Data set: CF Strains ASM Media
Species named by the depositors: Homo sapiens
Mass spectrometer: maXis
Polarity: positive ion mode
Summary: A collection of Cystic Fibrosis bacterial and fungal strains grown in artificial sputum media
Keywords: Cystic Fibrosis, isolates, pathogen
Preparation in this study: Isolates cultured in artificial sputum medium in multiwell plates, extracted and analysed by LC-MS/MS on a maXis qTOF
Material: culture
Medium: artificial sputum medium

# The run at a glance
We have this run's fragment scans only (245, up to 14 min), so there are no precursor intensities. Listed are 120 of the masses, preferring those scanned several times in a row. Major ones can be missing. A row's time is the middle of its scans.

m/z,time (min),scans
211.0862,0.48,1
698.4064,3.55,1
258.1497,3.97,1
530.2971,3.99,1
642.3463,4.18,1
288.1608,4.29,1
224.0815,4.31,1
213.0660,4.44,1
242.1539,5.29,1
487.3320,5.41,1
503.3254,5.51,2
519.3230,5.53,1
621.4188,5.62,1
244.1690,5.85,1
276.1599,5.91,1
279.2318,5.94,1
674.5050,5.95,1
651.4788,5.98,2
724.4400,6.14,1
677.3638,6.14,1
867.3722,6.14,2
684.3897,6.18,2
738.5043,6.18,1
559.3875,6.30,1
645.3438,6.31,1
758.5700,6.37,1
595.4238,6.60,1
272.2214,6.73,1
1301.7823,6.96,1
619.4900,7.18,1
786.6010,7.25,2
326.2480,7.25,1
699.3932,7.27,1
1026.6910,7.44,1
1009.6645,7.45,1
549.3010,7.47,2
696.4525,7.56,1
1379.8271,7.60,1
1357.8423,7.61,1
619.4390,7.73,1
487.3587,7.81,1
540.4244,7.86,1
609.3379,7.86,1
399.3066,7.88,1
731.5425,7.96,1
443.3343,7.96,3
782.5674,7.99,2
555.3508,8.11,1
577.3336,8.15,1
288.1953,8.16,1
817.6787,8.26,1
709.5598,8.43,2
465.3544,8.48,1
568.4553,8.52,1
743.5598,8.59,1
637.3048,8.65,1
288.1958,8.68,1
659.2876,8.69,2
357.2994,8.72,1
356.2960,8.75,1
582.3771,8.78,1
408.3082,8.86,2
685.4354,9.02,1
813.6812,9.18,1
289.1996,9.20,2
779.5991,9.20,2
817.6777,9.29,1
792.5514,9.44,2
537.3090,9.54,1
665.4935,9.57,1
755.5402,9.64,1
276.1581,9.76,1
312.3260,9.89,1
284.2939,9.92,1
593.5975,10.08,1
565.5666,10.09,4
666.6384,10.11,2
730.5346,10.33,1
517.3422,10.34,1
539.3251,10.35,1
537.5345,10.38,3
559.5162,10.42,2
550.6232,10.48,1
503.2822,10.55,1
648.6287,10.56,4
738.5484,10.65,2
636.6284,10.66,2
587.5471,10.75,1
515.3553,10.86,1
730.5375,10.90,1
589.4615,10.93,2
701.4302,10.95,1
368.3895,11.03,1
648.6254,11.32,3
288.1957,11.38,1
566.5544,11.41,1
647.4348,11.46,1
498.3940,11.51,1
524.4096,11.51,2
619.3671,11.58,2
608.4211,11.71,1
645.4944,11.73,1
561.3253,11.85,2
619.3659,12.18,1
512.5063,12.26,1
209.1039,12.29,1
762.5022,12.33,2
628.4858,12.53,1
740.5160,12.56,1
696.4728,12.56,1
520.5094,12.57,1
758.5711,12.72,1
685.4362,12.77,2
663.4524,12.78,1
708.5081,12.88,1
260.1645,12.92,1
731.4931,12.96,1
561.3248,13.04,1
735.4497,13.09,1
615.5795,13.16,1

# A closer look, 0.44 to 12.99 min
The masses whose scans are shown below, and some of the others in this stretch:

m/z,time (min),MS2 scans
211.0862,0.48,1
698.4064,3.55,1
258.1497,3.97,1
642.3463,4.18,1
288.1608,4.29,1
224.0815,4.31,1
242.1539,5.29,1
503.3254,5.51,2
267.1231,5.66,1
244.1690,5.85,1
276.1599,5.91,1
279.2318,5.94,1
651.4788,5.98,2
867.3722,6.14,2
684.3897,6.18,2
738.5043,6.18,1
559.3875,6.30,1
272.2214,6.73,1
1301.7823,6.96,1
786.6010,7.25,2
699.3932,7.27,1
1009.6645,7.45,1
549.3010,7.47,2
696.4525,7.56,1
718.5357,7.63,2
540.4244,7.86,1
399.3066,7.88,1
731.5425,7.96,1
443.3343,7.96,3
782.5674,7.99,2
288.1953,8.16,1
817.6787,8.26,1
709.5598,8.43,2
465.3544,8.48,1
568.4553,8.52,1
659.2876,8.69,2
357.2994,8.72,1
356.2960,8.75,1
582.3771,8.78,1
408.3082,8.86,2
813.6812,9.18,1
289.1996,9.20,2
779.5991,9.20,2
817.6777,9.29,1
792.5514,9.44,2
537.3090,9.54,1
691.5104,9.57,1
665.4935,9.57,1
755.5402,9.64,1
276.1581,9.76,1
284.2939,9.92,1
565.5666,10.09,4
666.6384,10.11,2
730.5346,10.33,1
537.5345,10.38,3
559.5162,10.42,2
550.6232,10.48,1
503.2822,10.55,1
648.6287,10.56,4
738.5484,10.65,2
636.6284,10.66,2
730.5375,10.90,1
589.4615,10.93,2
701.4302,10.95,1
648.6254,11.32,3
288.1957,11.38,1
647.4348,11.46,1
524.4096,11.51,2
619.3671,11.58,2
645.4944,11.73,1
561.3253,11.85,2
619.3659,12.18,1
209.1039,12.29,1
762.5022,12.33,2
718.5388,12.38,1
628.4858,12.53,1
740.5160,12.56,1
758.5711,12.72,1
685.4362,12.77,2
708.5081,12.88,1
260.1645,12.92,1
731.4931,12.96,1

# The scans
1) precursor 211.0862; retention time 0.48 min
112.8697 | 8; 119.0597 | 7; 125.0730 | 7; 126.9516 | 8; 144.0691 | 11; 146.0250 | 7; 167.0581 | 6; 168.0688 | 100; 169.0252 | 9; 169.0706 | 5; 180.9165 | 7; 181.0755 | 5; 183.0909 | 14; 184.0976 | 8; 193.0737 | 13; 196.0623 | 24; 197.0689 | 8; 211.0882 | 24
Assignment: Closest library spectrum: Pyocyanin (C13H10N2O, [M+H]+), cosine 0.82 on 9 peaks; too weak to name it. Formula candidates: C13H11N2O+, score 0.95. The first would be C13H10N2O as [M+H]+. If C13H11N2O+: assigned ions: 183.0909 C12H11N2+, 181.0755 C12H9N2+, 119.0597 C7H7N2+. Precursor loses CO to 183.0909.

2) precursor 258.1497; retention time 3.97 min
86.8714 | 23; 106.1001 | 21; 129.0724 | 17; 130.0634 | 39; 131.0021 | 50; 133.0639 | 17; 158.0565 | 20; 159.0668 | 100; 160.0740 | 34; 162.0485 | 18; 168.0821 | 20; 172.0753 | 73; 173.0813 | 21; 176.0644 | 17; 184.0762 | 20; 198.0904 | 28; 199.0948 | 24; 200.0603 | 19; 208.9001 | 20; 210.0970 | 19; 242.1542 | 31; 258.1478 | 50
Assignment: Assigned ions: 198.0904 C13H12NO+, 172.0753 C11H10NO+, 168.0821 C12H10N+. Likely formula C16H19NO2 ([M+H]+, ion C16H20NO2+). Some main peaks are unassigned, so the spectrum may be mixed.

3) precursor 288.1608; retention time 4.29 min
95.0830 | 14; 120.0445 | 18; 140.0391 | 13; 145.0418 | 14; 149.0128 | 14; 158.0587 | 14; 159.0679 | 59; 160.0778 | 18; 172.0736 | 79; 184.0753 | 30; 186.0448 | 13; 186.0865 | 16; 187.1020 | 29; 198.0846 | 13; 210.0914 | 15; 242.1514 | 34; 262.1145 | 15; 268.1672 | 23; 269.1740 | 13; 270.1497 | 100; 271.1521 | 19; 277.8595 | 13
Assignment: Likely formula C17H21NO3 ([M+H]+, ion C17H22NO3+). Some main peaks are unassigned, so the spectrum may be mixed.

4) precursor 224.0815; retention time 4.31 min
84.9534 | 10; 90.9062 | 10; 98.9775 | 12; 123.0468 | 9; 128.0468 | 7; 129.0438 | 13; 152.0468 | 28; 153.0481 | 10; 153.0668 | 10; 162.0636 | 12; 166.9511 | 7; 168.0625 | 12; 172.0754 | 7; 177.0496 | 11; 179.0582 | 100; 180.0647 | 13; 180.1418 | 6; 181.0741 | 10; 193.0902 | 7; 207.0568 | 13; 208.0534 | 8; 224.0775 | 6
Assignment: Tentative composition C13H10N3O+. Some main peaks are unassigned, so the spectrum may be mixed.

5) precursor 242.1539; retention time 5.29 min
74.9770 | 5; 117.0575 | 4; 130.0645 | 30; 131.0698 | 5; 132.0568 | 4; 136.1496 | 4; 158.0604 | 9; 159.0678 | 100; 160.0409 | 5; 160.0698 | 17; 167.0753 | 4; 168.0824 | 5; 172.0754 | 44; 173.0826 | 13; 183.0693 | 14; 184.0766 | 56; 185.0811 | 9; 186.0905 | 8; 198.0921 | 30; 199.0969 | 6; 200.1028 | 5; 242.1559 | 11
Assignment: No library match. Formula candidates: C16H20NO+, score 0.92. The first would be C16H19NO as [M+H]+.

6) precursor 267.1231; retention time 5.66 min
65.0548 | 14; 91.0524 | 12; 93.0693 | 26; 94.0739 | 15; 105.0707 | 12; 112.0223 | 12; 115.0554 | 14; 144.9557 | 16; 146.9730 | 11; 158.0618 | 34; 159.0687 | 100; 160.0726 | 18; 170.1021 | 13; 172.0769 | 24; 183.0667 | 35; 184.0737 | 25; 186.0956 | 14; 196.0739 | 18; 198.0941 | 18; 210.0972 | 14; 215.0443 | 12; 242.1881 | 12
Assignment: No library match. No confident formula. Precursor loses C6H10O5 to 105.0707. By mass alone: 115.0554 C9H7+, 105.0707 C8H9+.

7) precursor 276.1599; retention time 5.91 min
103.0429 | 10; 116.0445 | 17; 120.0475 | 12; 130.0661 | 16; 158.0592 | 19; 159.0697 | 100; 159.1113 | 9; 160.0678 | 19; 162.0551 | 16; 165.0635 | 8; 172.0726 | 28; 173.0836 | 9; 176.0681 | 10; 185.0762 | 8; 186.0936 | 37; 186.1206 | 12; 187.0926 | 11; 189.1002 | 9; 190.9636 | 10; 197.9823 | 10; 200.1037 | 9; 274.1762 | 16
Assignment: Likely formula C16H21NO3 ([M+H]+, ion C16H22NO3+). Some main peaks are unassigned, so the spectrum may be mixed.

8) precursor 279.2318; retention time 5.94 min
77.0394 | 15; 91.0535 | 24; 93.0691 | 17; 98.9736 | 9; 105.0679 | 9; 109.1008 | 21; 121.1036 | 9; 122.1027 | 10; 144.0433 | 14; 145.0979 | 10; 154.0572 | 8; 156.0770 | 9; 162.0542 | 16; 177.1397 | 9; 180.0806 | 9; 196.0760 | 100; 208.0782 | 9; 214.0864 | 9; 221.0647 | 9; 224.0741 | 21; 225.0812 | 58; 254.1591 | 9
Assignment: Tentative composition C18H31O2+. Some main peaks are unassigned, so the spectrum may be mixed.

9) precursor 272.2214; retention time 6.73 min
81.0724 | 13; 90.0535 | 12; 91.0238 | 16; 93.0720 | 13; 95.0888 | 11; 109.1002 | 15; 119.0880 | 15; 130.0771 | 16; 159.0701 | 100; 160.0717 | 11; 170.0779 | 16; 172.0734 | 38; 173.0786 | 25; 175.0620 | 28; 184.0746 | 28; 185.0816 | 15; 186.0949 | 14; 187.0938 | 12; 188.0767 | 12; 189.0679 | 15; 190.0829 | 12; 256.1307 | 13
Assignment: Tentative composition C15H30NO3+. Some main peaks are unassigned, so the spectrum may be mixed.

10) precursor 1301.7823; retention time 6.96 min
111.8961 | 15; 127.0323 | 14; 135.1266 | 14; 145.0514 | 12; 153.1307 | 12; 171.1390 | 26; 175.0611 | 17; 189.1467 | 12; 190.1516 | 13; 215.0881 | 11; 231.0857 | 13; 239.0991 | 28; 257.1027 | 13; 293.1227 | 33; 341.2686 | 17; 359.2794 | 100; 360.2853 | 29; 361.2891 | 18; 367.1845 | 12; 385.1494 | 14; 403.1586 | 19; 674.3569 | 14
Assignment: Likely formula C64H116O26 ([M+H]+, ion C64H117O26+). This scan alone may not settle the call.

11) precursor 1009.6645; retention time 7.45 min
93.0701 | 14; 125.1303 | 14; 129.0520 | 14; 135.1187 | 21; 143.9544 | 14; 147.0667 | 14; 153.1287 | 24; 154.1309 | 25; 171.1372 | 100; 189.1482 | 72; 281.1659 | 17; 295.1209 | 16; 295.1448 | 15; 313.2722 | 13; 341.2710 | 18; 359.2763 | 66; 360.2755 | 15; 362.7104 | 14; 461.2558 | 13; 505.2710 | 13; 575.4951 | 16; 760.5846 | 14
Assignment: Tentative composition C52H97O18+. This scan alone may not settle the call.

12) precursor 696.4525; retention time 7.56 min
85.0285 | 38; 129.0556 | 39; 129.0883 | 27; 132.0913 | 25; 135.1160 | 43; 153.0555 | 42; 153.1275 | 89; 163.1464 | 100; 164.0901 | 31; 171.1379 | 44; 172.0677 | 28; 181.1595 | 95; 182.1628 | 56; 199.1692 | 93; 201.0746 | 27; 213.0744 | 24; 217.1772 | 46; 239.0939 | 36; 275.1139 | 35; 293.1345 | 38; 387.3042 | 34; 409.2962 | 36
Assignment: Tentative composition C34H66NO13+. Class: Fatty Acyls.

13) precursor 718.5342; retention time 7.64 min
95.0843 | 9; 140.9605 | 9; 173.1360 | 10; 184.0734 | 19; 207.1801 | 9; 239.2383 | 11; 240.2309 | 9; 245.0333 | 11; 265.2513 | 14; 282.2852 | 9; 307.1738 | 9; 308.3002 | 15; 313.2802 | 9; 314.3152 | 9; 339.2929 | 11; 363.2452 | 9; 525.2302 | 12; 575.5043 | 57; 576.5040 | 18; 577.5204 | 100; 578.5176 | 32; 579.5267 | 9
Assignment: Fragment formulas: 578.5176 C36H68NO4+, 577.5204 C37H69O4+, 575.5043 C37H67O4+, 184.0734 C5H15NO4P+. Tentative composition C39H77NO8P+. Class: Glycerophospholipids.

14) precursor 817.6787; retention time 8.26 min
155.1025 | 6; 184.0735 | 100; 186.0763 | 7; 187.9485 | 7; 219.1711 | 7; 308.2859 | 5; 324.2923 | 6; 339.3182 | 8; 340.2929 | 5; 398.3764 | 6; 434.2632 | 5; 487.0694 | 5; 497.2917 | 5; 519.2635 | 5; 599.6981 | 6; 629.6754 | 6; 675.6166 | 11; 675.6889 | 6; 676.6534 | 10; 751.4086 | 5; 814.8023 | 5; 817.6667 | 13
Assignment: Tentative composition C46H94N2O7P+.

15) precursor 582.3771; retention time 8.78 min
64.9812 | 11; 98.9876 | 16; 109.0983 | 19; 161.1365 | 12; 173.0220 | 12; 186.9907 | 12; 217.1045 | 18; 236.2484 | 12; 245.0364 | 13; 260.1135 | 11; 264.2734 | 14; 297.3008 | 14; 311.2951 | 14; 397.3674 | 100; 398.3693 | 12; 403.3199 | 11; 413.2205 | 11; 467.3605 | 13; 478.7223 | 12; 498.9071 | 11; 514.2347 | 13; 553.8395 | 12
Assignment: A weak lead: PS O-22:0, C28H56NO9P, [M+H]+.

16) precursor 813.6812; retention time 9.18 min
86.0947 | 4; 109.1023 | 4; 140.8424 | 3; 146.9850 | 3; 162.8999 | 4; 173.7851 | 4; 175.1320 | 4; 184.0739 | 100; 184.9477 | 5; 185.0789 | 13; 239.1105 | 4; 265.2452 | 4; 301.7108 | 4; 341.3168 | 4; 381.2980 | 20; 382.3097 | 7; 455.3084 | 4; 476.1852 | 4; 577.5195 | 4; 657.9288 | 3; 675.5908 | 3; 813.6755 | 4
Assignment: Assigned product ions: 184.0739 C5H15NO4P+, 175.1320 C9H19O3+. Probably SM 42:2;O2, C47H93N2O6P, as [M+H]+.

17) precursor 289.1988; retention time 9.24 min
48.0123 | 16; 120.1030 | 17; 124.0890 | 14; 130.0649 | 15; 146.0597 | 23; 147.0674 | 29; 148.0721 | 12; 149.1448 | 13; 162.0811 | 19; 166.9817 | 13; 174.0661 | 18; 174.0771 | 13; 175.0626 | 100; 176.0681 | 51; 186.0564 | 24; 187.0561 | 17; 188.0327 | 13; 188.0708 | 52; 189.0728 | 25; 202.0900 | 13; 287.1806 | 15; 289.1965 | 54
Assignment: Tentative composition C18H26NO2+. What was isolated is the M+1 isotope of that ion.

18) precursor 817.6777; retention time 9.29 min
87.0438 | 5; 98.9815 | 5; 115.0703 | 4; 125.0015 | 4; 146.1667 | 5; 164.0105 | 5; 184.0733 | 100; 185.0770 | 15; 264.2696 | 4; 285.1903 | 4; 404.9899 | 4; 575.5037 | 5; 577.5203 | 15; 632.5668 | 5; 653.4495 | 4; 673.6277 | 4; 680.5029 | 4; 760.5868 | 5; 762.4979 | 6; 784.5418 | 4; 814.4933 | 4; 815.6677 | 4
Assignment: Assigned ions: 577.5203 C37H69O4+, 184.0733 C5H15NO4P+. Tentative composition C46H94N2O7P+. Class: Glycerophospholipids.

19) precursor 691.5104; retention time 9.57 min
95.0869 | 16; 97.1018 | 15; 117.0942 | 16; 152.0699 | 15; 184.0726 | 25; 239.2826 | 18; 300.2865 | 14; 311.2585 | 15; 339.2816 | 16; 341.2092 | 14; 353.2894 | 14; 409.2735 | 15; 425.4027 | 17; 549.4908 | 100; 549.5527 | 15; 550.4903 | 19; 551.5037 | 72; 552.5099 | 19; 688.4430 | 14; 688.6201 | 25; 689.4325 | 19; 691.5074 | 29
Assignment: Tentative composition C39H72NaO8+. This spectrum alone may not be enough to confirm it.

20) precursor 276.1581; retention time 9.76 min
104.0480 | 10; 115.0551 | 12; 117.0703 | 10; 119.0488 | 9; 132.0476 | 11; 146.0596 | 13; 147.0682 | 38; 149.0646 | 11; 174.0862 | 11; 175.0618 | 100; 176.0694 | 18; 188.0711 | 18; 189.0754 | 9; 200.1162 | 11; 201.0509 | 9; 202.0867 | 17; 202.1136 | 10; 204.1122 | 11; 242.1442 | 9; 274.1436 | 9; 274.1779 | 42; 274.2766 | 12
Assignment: Tentative composition C16H22NO3+.

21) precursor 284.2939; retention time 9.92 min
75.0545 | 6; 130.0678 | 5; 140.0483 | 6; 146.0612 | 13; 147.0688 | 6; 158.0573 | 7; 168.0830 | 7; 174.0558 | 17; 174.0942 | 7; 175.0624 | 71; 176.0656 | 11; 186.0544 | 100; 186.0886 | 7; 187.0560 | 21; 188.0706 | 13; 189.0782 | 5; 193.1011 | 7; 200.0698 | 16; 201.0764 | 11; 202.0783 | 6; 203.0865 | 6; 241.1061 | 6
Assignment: Tentative composition C18H38NO+. This scan alone may not settle the call. Some main peaks are unassigned, so the spectrum may be mixed.

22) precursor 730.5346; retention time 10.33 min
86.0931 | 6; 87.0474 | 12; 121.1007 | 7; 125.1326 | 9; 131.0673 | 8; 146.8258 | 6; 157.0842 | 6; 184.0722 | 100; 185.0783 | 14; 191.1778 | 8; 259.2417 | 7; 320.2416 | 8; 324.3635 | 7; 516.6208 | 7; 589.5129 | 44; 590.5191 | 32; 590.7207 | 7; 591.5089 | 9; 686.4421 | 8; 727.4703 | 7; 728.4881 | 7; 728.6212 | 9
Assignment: Tentative composition C40H77NO8P+. Class: Glycerophospholipids.

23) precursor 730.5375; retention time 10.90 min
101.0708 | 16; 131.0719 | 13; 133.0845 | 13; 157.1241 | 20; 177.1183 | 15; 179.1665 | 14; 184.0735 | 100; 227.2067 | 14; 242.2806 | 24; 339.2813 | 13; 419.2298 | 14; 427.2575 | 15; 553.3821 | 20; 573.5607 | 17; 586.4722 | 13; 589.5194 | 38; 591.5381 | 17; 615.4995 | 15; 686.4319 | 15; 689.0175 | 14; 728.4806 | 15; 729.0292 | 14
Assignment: Tentative composition C40H77NO8P+. Class: Glycerophospholipids.

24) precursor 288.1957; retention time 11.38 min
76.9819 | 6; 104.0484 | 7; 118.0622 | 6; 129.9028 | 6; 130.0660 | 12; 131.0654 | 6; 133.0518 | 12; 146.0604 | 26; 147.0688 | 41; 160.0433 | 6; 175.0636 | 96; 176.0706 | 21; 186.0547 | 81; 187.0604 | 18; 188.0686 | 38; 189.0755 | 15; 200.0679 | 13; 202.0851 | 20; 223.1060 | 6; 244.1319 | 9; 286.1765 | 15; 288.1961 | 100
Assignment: Composition C18H26NO2+; not identified further. Class: Quinolines and derivatives.

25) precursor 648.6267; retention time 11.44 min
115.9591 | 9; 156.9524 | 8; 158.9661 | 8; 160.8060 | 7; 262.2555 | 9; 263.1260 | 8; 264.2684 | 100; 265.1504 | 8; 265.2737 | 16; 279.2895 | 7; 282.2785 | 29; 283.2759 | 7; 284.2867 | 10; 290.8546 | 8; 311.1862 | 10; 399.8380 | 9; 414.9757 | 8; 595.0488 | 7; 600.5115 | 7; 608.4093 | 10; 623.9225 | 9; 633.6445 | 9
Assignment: The fragments point to ceramide: Cer 18:1;O2/24:1, C42H81NO3, [M+H]+. Double-bond positions are not determined.

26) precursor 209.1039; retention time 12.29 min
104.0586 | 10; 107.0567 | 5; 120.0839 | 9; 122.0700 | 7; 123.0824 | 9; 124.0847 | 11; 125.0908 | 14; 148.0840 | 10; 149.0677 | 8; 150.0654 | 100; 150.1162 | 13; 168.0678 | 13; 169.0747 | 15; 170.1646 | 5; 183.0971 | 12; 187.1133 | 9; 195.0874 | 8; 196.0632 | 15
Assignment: Tentative composition C9H13N4O2+. This scan alone may not settle the call.

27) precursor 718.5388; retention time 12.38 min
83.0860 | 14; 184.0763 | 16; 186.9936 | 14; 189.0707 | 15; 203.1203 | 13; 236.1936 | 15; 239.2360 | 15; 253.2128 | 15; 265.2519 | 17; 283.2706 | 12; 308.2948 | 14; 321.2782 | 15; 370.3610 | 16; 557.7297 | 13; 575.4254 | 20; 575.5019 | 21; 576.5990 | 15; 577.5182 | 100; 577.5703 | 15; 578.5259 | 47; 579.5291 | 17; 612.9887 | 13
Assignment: Peaks explained: 578.5259 C33H73NO4P+, 577.5182 C37H69O4+, 575.5019 C37H67O4+. Composition C39H77NO8P+; not identified further. Class: Glycerophospholipids.

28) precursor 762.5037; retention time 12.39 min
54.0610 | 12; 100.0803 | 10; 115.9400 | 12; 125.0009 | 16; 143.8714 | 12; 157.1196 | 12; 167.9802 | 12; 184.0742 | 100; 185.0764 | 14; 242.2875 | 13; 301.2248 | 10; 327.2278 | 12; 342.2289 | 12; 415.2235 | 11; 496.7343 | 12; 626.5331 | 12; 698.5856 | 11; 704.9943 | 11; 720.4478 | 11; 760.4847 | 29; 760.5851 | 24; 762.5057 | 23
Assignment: Fragments: 342.2289 C18H32NO5+, 327.2278 C15H36O5P+, 125.0009 C2H6O4P+. Precursor ion composition C43H73NO8P+; no structure assigned.

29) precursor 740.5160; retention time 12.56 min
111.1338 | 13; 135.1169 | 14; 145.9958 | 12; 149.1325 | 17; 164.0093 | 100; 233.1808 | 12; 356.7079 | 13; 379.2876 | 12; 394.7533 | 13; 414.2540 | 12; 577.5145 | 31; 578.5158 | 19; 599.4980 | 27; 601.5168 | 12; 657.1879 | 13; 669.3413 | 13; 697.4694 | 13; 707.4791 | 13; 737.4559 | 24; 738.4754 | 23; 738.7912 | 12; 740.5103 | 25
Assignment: Tentative composition C39H76NNaO8P+. This scan alone may not settle the call.

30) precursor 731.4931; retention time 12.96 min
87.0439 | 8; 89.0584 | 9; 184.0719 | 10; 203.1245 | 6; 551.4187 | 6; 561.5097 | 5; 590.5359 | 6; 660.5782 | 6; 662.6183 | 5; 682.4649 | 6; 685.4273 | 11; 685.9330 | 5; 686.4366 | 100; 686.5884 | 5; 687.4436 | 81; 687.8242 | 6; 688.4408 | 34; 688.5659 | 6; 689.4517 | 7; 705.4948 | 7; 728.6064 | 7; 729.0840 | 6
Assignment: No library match. No confident formula. Precursor loses C2H7N to 686.4366. By mass alone: 89.0584 C4H9O2+, 87.0439 C4H7O2+.

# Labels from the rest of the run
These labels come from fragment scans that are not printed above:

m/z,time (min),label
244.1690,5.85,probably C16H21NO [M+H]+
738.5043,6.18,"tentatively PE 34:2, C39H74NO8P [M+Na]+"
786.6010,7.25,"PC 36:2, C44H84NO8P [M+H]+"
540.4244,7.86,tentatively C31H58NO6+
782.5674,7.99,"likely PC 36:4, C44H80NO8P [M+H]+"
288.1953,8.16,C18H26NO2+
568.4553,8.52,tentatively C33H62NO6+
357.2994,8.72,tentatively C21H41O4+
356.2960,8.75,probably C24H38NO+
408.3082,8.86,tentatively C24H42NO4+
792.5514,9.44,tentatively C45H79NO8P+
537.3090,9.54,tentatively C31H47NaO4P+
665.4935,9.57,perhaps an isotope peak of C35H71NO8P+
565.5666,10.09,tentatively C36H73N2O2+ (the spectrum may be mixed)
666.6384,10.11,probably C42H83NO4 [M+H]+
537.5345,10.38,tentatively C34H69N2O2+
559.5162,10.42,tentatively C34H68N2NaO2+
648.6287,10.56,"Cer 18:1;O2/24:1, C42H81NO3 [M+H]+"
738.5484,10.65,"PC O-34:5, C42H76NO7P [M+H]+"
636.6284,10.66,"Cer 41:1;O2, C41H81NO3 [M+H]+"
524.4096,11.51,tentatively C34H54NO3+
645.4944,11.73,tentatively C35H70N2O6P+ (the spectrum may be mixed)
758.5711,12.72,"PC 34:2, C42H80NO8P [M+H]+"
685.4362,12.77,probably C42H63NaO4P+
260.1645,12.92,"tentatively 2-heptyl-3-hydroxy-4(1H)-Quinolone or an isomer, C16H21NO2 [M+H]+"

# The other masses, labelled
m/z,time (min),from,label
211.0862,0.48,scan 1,unknown
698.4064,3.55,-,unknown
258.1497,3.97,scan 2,probably C16H19NO2 [M+H]+ (the spectrum may be mixed)
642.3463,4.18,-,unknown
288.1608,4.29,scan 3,probably C17H21NO3 [M+H]+ (the spectrum may be mixed)
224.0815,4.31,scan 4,tentatively C13H10N3O+ (the spectrum may be mixed)
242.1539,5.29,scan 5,unknown
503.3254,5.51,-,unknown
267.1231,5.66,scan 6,unknown
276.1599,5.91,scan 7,probably C16H21NO3 [M+H]+ (the spectrum may be mixed)
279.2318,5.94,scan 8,tentatively C18H31O2+ (the spectrum may be mixed)
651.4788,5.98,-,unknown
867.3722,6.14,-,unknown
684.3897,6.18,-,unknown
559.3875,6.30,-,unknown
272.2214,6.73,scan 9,tentatively C15H30NO3+ (the spectrum may be mixed)
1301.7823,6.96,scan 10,probably C64H116O26 [M+H]+
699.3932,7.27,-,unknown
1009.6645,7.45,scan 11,tentatively C52H97O18+
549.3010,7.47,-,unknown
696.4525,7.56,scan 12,tentatively C34H66NO13+
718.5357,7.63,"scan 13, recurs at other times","tentatively C39H77NO8P+ (perhaps background, or a peak's tail)"
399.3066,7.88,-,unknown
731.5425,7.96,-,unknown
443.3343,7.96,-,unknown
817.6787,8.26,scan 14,tentatively C46H94N2O7P+
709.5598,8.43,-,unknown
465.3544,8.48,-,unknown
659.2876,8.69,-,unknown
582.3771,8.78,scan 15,"tentatively PS O-22:0, C28H56NO9P [M+H]+"
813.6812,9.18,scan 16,"likely SM 42:2;O2, C47H93N2O6P [M+H]+"
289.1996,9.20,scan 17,perhaps an isotope peak of C18H26NO2+
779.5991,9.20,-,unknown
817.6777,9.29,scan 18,tentatively C46H94N2O7P+
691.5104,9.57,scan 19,tentatively C39H72NaO8+
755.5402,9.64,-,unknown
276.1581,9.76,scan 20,tentatively C16H22NO3+
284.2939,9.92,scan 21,tentatively C18H38NO+ (the spectrum may be mixed)
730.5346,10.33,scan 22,tentatively C40H77NO8P+
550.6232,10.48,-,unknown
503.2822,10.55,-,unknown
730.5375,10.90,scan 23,tentatively C40H77NO8P+
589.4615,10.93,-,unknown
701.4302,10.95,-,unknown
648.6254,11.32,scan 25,"Cer 18:1;O2/24:1, C42H81NO3 [M+H]+"
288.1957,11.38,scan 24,C18H26NO2+
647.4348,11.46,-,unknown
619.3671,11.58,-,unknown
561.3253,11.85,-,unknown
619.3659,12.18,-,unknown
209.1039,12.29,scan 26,tentatively C9H13N4O2+
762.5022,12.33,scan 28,C43H73NO8P+
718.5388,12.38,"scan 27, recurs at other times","C39H77NO8P+ (perhaps background, or a peak's tail)"
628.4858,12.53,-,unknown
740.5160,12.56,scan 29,tentatively C39H76NNaO8P+
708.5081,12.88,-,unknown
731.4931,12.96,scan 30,unknown